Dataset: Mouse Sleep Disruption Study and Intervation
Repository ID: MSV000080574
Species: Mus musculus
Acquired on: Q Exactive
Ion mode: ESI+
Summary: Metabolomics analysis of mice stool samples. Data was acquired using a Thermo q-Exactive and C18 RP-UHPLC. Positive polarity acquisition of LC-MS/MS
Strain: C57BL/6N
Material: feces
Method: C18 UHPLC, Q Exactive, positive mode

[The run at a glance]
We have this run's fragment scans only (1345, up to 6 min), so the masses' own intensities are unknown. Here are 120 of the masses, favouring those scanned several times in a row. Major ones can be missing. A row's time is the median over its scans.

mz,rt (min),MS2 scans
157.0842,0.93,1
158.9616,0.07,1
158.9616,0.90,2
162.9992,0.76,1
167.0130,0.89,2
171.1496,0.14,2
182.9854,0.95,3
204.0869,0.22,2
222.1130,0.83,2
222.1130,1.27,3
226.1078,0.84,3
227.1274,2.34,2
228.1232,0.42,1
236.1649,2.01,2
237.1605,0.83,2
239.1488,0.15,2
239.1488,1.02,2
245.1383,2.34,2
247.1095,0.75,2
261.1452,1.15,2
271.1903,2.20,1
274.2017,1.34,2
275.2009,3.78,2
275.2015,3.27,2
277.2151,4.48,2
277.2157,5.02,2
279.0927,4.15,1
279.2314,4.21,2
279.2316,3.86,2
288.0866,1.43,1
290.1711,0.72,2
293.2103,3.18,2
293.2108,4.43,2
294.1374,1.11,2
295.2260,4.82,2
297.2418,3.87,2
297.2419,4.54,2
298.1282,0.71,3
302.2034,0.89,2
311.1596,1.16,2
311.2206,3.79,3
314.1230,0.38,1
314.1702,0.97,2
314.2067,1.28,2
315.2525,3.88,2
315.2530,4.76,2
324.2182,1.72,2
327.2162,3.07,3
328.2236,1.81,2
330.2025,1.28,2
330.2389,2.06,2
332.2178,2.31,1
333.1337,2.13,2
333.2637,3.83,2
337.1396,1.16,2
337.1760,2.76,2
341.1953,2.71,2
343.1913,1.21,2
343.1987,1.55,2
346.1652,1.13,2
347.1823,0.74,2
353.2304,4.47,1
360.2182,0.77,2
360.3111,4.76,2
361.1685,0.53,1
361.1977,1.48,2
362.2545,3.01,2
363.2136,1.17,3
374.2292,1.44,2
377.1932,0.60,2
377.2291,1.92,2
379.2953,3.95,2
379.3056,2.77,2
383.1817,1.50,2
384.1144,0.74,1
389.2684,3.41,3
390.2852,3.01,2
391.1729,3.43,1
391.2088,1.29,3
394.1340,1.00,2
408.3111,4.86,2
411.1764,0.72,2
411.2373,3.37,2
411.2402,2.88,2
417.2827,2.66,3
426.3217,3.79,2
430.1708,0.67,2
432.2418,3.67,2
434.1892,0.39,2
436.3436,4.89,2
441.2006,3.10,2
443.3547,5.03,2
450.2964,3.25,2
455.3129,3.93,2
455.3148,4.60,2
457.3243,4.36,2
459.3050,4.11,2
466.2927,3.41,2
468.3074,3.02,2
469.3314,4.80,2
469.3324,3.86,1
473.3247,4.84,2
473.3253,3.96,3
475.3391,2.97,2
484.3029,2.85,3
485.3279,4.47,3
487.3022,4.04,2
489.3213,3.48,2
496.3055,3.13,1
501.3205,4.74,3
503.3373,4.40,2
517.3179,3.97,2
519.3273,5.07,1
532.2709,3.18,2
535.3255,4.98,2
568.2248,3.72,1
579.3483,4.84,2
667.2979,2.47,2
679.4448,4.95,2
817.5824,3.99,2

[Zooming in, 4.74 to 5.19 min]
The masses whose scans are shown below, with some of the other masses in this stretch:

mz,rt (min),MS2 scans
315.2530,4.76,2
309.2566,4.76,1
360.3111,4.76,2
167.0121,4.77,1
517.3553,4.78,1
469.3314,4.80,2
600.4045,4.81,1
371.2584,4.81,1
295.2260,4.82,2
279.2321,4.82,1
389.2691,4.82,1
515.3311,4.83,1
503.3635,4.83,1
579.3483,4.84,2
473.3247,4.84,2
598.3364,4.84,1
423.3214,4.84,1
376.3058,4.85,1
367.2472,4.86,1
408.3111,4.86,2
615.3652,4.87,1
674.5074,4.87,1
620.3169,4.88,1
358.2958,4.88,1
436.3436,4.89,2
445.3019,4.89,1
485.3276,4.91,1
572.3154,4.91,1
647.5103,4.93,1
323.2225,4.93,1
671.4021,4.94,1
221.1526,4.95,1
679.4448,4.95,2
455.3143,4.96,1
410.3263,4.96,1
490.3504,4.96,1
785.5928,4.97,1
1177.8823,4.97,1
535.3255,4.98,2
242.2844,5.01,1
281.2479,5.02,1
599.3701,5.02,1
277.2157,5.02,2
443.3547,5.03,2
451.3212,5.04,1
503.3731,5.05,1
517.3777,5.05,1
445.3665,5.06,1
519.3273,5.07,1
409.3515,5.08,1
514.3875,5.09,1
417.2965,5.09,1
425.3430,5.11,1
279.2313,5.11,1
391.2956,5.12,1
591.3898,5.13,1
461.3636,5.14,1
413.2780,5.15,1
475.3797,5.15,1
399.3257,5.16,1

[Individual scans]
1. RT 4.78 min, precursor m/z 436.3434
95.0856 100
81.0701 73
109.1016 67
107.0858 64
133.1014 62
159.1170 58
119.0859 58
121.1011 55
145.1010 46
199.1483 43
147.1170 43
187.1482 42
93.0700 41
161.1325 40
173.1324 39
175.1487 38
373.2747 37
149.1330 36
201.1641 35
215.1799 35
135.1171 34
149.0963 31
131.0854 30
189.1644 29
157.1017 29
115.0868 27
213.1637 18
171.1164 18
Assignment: Ion formula C26H46NO4+; adduct and structure open. A better scan would help confirm this. Estimated probability 0.93.

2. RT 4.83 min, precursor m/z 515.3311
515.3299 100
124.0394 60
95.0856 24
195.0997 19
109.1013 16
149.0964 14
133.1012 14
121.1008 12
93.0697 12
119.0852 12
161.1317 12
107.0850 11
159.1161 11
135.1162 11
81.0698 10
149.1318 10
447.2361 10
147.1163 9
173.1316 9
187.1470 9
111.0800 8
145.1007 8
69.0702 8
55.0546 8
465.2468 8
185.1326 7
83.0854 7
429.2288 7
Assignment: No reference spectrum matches. Formula: undetermined. Small ions: 149.0964 C10H13O+, 133.1012 C10H13+, 109.1013 C8H13+, 95.0856 C7H11+, 93.0697 C7H9+.

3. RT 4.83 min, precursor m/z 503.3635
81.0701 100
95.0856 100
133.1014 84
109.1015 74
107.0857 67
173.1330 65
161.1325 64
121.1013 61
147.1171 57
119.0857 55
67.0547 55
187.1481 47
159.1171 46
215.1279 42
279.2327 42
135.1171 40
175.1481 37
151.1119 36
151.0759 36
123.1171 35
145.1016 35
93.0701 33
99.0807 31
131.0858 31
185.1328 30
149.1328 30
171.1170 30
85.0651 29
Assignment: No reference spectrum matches. Tentative formulas, best first: C33H47N2O2+, score 0.39. Small ions: 133.1014 C10H13+, 109.1015 C8H13+, 107.0857 C8H11+, 95.0856 C7H11+, 81.0701 C6H9+.

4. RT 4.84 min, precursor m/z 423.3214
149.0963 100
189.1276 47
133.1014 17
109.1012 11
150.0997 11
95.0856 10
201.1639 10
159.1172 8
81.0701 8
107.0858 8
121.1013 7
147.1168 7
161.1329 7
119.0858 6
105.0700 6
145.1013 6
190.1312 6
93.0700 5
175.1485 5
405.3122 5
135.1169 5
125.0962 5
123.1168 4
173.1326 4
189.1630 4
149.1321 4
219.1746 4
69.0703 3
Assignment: C24H43N2O4+; most likely C24H42N2O4 as [M+H]+. No structure assigned. A better scan would help confirm this. Estimated probability 0.80.

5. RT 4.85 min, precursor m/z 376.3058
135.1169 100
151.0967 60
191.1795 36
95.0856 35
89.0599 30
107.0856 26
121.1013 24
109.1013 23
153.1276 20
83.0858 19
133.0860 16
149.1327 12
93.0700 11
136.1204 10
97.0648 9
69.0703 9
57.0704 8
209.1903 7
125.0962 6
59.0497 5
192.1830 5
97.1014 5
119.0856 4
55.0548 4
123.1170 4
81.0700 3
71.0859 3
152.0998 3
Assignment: C20H42NO5+; most likely C20H38O5 as [M+NH4]+. No structure assigned. Estimated probability 0.89.

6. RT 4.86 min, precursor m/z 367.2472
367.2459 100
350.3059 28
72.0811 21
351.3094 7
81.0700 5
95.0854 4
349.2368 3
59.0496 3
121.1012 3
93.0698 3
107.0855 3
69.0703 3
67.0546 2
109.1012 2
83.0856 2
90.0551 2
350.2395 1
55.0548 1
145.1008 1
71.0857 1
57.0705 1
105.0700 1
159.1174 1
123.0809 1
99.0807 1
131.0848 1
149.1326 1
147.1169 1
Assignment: Ion formula C19H36NaO5+; adduct and structure open.

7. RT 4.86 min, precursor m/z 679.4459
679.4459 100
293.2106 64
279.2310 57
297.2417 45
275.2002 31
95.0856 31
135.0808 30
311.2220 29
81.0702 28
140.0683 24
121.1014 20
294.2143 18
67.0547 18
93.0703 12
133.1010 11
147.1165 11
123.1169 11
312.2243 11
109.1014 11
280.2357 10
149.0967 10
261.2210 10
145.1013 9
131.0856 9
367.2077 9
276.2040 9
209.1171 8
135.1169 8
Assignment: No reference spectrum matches. Formula: undetermined. Small ions: 135.0808 C9H11O+, 95.0856 C7H11+, 93.0703 C7H9+, 81.0702 C6H9+, 67.0547 C5H7+.

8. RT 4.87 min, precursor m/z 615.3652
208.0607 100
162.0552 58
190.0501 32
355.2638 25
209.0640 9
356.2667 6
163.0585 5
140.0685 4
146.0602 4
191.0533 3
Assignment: Ion formula probably C34H51N2O8+. Estimated probability 0.65. Likely class: Steroids and steroid derivatives.

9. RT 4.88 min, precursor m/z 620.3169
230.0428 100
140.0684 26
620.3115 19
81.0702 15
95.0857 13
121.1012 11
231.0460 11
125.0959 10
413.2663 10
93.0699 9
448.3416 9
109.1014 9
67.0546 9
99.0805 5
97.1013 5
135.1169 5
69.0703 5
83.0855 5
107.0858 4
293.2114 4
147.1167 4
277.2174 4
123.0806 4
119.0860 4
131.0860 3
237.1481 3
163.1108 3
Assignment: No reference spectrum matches. Formula: undetermined. Small ions: 109.1014 C8H13+, 95.0857 C7H11+, 93.0699 C7H9+, 81.0702 C6H9+, 67.0546 C5H7+.

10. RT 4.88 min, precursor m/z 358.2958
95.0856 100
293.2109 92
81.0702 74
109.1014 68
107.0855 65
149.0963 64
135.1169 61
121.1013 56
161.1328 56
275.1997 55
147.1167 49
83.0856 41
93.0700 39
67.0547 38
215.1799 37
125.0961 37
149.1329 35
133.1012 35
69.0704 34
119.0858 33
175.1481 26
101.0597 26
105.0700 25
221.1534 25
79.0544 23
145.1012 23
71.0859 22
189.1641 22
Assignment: Ion formula probably C20H40NO4+. Estimated probability 0.50.

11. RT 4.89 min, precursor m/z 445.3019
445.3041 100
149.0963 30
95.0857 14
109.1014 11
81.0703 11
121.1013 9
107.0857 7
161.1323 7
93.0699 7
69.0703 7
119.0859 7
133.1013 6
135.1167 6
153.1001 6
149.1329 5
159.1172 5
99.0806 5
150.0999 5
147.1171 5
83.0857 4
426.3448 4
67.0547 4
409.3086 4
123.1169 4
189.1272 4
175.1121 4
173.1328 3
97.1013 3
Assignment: Elutes with scan 4, and together they fit one molecule, C24H42N2O4, as [M+H]+ there and [M+Na]+ here. Without that clue: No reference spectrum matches. Tentative formulas, best first: C21H41N4O6+, score 0.16. Small ions: 149.0963 C10H13O+, 109.1014 C8H13+, 107.0857 C8H11+, 95.0857 C7H11+, 81.0703 C6H9+.

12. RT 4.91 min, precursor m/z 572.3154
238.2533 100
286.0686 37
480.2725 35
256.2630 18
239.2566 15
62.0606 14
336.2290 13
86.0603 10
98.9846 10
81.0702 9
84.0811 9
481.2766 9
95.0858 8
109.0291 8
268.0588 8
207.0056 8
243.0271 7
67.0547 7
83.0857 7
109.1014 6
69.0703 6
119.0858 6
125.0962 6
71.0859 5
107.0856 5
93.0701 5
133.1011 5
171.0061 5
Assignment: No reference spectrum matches. Formula: undetermined. Small ions: 95.0858 C7H11+, 86.0603 C4H8NO+, 84.0811 C5H10N+, 81.0702 C6H9+, 62.0606 C2H8NO+.

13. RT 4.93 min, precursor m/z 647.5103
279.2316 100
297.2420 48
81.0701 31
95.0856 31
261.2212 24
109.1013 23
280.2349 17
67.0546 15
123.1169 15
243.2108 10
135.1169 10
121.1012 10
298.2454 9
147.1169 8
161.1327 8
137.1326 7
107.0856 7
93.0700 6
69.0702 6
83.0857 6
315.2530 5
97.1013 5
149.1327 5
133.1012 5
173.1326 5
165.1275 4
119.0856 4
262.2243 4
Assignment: Ion formula probably C36H71O9+. This ion alone may not settle the call. Estimated probability 0.78.

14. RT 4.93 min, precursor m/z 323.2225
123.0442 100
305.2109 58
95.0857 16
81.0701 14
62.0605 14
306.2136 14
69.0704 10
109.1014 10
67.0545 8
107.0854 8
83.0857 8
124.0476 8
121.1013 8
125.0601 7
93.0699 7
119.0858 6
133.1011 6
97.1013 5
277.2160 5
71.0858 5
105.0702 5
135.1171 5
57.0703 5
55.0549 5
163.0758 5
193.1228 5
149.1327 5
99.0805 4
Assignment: C19H31O4+; most likely C19H30O4 as [M+H]+. No structure assigned. Estimated probability 0.75.

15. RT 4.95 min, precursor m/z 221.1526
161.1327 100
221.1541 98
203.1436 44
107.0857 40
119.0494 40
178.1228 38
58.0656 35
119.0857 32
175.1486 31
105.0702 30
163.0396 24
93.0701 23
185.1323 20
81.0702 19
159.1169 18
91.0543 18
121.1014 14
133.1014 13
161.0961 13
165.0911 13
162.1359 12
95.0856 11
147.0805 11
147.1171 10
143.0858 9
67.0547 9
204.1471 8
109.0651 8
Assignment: Ion formula C14H21O2+; adduct and structure open. Estimated probability 1.00.

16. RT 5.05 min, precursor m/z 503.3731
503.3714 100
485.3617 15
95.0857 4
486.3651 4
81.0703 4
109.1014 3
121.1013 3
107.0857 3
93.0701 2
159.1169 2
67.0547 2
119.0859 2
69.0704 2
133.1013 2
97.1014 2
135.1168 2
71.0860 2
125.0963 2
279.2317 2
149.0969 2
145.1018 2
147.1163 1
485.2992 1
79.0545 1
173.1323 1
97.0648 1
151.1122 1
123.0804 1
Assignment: Ion formula C29H52NaO5+; adduct and structure open. Estimated probability 0.93.

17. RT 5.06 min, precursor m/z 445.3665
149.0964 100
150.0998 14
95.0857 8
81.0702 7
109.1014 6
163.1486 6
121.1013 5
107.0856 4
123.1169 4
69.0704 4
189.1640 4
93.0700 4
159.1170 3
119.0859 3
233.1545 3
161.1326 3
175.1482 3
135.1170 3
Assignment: Ion formula C29H49O3+; adduct and structure open. This ion alone may not settle the call. Estimated probability 0.92.

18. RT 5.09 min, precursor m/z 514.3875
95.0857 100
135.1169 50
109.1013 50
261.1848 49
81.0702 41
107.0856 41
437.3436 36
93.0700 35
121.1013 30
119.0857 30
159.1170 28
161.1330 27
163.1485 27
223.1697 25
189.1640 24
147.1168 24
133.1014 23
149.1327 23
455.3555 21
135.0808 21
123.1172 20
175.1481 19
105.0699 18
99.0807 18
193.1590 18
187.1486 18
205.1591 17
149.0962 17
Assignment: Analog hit: 2a-Acetoxy-3,22-stictandione | CC(=O)OC1CC2(C)C(CCC3(C)C2CCC2C4(C)CCC(C)(C)C(=O)C4CCC23C)C(C)(C)C1=O | [M+NH4]+ | delta -2.0157 | -H2. Ion C32H52NO4+, neutral C32H48O4. Treat the relationship as a lead only.

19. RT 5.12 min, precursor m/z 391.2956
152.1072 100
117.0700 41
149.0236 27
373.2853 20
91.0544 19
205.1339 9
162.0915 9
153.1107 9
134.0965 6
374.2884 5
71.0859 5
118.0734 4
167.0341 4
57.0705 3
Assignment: Ion formula C23H39N2O3+; adduct and structure open. Estimated probability 0.99. Likely class: Carboxylic acids and derivatives.

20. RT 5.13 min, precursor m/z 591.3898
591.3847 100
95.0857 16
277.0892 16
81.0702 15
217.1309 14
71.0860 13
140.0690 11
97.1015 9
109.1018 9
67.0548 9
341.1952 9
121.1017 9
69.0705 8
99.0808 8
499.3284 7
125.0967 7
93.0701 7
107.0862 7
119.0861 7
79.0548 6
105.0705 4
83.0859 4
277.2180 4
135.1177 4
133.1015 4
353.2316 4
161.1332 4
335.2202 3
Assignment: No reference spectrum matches. Formula: undetermined. Small ions: 109.1018 C8H13+, 97.1015 C7H13+, 95.0857 C7H11+, 81.0702 C6H9+, 71.0860 C5H11+.

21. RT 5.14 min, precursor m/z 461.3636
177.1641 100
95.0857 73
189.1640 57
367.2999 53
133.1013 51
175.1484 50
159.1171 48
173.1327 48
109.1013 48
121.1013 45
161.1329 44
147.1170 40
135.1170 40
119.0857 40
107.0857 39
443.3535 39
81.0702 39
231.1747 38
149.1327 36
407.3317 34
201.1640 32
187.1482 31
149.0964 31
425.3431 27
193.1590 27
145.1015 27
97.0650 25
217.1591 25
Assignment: C29H49O4+; most likely C29H48O4 as [M+H]+. No structure assigned. Estimated probability 0.78.

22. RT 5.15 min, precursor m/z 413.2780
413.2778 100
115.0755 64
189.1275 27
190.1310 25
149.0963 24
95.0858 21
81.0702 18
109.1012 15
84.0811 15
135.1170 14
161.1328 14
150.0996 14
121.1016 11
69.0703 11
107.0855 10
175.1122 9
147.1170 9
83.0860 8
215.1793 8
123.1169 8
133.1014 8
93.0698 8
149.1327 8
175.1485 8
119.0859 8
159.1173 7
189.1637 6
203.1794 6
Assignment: C23H38N2NaO3+; most likely C23H38N2O3 as [M+Na]+. No structure assigned. This ion alone may not settle the call. Estimated probability 0.91.

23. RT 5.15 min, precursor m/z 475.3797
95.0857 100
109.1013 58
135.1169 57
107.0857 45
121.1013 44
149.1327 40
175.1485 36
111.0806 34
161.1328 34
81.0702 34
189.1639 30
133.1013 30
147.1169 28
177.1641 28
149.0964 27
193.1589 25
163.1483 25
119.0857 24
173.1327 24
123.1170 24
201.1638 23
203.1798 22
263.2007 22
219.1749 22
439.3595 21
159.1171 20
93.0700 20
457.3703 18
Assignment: Level 3: related to the [M+H]+ ion of Soyaspongenol C, CC1(C)C=CC2(C)CCC3(C)C(=CCC4C5(C)CCC(O)C(C)(CO)C5CCC43C)C2C1, with +H2O2 (+34.0055 Da). That gives C30H50O4 ([M+H]+). Most simply two hydroxyls across a double bond, position undetermined. The scaffold is a hypothesis.

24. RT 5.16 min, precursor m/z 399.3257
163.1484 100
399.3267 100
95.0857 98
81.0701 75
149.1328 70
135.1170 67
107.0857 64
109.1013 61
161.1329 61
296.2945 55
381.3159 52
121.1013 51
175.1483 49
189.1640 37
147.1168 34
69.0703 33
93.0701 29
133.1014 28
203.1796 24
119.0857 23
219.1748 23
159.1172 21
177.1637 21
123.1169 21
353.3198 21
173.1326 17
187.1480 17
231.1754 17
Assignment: Ion formula C27H43O2+; adduct and structure open. Estimated probability 0.98.

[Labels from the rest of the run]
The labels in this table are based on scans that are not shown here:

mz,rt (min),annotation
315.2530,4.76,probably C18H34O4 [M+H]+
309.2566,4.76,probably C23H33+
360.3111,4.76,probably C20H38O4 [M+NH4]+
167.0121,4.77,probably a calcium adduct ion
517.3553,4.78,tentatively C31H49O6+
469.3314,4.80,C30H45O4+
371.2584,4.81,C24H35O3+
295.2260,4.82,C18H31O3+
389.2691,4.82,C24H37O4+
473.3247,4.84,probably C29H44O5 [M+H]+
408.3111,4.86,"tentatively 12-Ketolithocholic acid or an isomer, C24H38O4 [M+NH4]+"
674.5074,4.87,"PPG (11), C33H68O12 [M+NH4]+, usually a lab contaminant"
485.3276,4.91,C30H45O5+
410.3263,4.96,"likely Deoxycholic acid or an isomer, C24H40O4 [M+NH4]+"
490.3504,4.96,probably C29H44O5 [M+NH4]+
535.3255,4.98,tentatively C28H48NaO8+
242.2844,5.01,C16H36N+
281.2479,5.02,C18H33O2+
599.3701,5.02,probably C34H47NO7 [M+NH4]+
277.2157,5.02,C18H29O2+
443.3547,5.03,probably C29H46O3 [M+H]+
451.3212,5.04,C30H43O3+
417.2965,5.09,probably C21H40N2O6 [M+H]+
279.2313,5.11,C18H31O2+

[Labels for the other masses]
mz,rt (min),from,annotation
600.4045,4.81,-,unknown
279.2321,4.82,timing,probably [M+H-2H2O]+ of the molecule that gives 315.2530 (C18H34O4)
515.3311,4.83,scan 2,unknown
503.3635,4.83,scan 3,unknown
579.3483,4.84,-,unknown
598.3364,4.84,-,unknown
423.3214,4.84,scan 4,probably C24H42N2O4 [M+H]+
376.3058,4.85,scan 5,probably C20H38O5 [M+NH4]+
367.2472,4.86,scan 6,probably C19H36NaO5+
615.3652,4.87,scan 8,tentatively C34H51N2O8+
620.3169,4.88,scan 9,unknown
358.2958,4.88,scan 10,tentatively C20H40NO4+
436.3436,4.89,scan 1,probably C26H46NO4+
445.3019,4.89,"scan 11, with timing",probably [M+Na]+ of the molecule that gives 423.3214 (C24H42N2O4)
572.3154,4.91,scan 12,unknown
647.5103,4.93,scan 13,tentatively C36H71O9+
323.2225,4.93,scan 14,probably C19H30O4 [M+H]+
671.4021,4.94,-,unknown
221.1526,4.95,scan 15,C14H21O2+
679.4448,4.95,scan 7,unknown
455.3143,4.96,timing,probably [M+H-H2O]+ of the molecule that gives 490.3504 (C29H44O5)
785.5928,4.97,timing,probably [2M+H]+ of the molecule that gives 410.3263 (likely Deoxycholic acid or an isomer)
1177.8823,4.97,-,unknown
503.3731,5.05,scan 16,C29H52NaO5+
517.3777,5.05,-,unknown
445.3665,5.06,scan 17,probably C29H49O3+
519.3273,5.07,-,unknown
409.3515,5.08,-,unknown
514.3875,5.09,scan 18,probably C32H48O4 [M+NH4]+
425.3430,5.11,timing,probably [M+H-2H2O]+ of the molecule that gives 461.3636 (C29H48O4)
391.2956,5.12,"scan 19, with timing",probably [M+H]+ of the molecule that gives 413.2780 (C23H38N2O3)
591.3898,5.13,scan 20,unknown
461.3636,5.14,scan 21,probably C29H48O4 [M+H]+
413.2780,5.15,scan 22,probably C23H38N2O3 [M+Na]+
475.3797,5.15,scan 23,probably C30H50O4 [M+H]+
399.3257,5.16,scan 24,C27H43O2+

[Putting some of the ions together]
- At 4.76 min, 2 masses probably come from one molecule, C18H34O4: 315.2530 [M+H]+ and 279.2321 [M+H-2H2O]+.
- At 4.84 min, 2 masses probably come from one molecule, C24H42N2O4: 423.3214 [M+H]+ and 445.3019 [M+Na]+.
- At 4.96 min, 2 masses probably come from one molecule, likely Deoxycholic acid or an isomer (C24H40O4): 410.3263 [M+NH4]+ and 785.5928 [2M+H]+.
- At 4.96 min, 2 masses probably come from one molecule, C29H44O5: 490.3504 [M+NH4]+ and 455.3143 [M+H-H2O]+.
- At 5.14 min, 2 masses probably come from one molecule, C29H48O4: 461.3636 [M+H]+ and 425.3430 [M+H-2H2O]+.
- At 5.15 min, 2 masses probably come from one molecule, C23H38N2O3: 413.2780 [M+Na]+ and 391.2956 [M+H]+.